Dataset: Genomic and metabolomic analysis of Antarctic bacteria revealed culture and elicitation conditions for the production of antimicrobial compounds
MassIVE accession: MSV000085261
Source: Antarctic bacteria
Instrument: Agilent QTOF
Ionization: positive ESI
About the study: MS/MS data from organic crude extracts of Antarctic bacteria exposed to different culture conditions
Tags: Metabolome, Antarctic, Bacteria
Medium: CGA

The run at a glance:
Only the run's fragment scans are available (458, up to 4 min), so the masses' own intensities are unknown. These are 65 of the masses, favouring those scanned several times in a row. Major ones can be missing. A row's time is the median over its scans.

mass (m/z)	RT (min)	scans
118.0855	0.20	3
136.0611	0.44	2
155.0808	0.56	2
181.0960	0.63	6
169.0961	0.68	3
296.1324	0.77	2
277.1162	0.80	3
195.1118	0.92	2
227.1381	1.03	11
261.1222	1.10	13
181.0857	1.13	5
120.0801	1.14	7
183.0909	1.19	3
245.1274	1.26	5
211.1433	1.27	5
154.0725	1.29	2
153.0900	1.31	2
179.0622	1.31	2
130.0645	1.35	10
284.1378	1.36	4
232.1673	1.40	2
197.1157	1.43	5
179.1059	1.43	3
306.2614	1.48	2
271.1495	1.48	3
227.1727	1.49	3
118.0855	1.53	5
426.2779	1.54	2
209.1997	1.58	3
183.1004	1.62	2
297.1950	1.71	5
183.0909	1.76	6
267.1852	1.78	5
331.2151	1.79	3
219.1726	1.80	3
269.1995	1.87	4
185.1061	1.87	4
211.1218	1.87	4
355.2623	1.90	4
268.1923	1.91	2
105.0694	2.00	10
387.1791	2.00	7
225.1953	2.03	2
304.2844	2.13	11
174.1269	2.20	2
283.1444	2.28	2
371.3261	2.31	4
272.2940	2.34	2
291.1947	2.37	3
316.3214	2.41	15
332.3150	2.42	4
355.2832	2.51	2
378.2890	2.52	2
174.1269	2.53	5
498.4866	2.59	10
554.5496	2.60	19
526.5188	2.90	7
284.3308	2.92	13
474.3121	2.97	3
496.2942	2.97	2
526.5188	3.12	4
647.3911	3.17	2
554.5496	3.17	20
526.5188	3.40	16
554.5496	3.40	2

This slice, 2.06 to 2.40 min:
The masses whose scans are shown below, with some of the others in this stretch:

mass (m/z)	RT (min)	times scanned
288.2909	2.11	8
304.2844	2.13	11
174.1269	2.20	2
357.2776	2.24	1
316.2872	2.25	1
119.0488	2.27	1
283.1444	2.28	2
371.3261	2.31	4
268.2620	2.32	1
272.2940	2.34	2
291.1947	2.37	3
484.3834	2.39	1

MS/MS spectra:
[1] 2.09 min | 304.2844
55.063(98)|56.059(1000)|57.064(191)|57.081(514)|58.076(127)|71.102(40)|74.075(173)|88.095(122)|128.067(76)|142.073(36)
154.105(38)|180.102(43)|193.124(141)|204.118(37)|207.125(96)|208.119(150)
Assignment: Composition C17H38NO3+; not identified further. A better scan would help confirm this. Much of the strong signal is not assigned to this ion.

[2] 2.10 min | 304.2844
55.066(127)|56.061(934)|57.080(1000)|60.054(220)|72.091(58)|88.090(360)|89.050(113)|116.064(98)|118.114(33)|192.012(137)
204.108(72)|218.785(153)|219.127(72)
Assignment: Composition C17H38NO3+; not identified further. A better scan would help confirm this. Much of the strong signal is not assigned to this ion.

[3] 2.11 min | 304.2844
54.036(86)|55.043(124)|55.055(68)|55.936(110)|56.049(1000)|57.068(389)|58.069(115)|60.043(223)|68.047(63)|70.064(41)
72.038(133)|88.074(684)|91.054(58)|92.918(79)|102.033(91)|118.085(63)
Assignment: C17H38NO3+; most likely C17H37NO3 as [M+H]+. No structure assigned.
Assigned peaks: m/z 55.055 C4H7+ | m/z 56.049 C3H6N+ | m/z 57.068 C4H9+ | m/z 60.043 C2H6NO+ | m/z 70.064 C4H8N+ | m/z 88.074 C4H10NO+ | m/z 91.054 C7H7+ | m/z 118.085 C5H12NO2+
Candidates for C17H37NO3 [M+H]+, with the chance of each: N,N-bis(2-hydroxyethyl)tridecan-1-amine oxide, CCCCCCCCCCCCC[N+]([O-])(CCO)CCO 0.12 | CCCCCCCCCCCC[N+]([O-])(CCO)CCCO (in silico) 0.03 | not listed 0.85

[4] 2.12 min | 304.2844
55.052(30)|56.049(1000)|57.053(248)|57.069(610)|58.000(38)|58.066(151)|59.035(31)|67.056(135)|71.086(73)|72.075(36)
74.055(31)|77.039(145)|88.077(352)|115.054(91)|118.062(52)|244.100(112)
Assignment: C17H38NO3+; most likely C17H37NO3 as [M+H]+. No structure assigned.
Assigned peaks: m/z 56.049 C3H6N+ | m/z 57.069 C4H9+ | m/z 58.066 C3H8N+ | m/z 71.086 C5H11+ | m/z 77.039 C6H5+ | m/z 88.077 C4H10NO+
Candidates for C17H37NO3 [M+H]+, with the chance of each: N,N-bis(2-hydroxyethyl)tridecan-1-amine oxide, CCCCCCCCCCCCC[N+]([O-])(CCO)CCO 0.12 | CCCCCCCCCCCC[N+]([O-])(CCO)CCCO (in silico) 0.03 | not listed 0.85

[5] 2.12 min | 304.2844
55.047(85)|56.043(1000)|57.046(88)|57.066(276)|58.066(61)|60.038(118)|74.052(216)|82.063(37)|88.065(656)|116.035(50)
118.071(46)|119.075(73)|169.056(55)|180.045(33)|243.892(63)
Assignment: Ion formula probably C17H38NO3+. This ion alone may not settle the call. Much of the strong signal is not assigned to this ion.

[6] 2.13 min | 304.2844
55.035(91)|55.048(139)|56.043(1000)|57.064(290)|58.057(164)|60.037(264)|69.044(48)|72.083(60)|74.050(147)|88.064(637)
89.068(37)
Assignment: Ion formula probably C17H38NO3+. This ion alone may not settle the call. Much of the strong signal is not assigned to this ion.

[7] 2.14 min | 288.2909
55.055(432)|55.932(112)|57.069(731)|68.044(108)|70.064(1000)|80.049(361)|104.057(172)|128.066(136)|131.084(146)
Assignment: Ion formula probably C17H38NO2+.
Assigned peaks: m/z 55.055 C4H7+ | m/z 57.069 C4H9+ | m/z 70.064 C4H8N+
Candidates for C17H34O2 [M+NH4]+, with the chance of each: Isopropyl myristate, CCCCCCCCCCCCCC(=O)OC(C)C 0.14 | Ethyl pentadecanoate, CCCCCCCCCCCCCCC(=O)OCC 0.03 | not listed 0.83

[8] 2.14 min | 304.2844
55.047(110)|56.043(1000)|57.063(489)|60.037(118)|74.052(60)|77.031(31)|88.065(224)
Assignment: Ion formula probably C17H38NO3+. This ion alone may not settle the call. Much of the strong signal is not assigned to this ion.

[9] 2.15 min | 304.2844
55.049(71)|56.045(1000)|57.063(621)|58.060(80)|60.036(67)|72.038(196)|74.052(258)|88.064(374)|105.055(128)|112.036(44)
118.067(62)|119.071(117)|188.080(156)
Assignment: Ion formula probably C17H38NO3+. This ion alone may not settle the call. Much of the strong signal is not assigned to this ion.

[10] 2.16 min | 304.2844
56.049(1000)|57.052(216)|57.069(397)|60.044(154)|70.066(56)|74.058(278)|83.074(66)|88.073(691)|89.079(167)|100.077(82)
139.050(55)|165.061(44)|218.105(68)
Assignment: C17H38NO3+; most likely C17H37NO3 as [M+H]+. No structure assigned.
Assigned peaks: m/z 56.049 C3H6N+ | m/z 57.069 C4H9+ | m/z 60.044 C2H6NO+ | m/z 70.066 C4H8N+ | m/z 74.058 C3H8NO+ | m/z 100.077 C5H10NO+
Candidates for C17H37NO3 [M+H]+, with the chance of each: N,N-bis(2-hydroxyethyl)tridecan-1-amine oxide, CCCCCCCCCCCCC[N+]([O-])(CCO)CCO 0.12 | CCCCCCCCCCCC[N+]([O-])(CCO)CCCO (in silico) 0.03 | not listed 0.85

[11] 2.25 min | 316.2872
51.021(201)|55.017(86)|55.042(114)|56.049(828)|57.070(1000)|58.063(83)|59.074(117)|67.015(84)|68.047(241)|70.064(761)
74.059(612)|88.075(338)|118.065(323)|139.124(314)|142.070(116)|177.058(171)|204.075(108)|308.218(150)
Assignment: Fragments with one fitting formula: 88.075 C4H10NO+, 74.059 C3H8NO+, 70.064 C4H8N+, 57.070 C4H9+, 56.049 C3H6N+, 55.017 C3H3O+. Often a marker: 70.064 (proline immonium); isomers are possible. No confident formula. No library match.

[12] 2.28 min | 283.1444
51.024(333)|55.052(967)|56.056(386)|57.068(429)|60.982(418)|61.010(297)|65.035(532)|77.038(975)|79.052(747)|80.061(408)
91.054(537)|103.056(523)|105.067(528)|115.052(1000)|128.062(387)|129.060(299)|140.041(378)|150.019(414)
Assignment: Fragments with one fitting formula: 91.054 C7H7+, 55.052 C4H7+, 51.024 C4H3+. Often a marker: 91.054 (benzyl or tropylium); isomers are possible. No confident formula. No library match.

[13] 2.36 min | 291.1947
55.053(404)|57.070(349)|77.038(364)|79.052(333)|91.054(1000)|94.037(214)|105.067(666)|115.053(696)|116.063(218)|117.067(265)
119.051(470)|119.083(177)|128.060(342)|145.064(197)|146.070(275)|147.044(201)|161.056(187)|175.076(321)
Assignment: Ion formula probably C18H27O3+. Much of the strong signal is not assigned to this ion.

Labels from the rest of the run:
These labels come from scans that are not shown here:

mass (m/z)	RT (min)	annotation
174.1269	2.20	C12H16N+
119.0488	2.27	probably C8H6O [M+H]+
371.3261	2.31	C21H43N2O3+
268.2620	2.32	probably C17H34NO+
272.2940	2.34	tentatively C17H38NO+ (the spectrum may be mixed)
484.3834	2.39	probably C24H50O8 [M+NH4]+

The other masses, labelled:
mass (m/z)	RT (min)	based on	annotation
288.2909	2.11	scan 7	tentatively C17H38NO2+
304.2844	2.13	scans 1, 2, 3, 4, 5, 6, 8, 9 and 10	probably C17H37NO3 [M+H]+
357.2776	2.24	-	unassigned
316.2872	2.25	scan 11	unassigned
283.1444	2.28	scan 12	unassigned
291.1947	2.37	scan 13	tentatively C18H27O3+ (the spectrum may be mixed)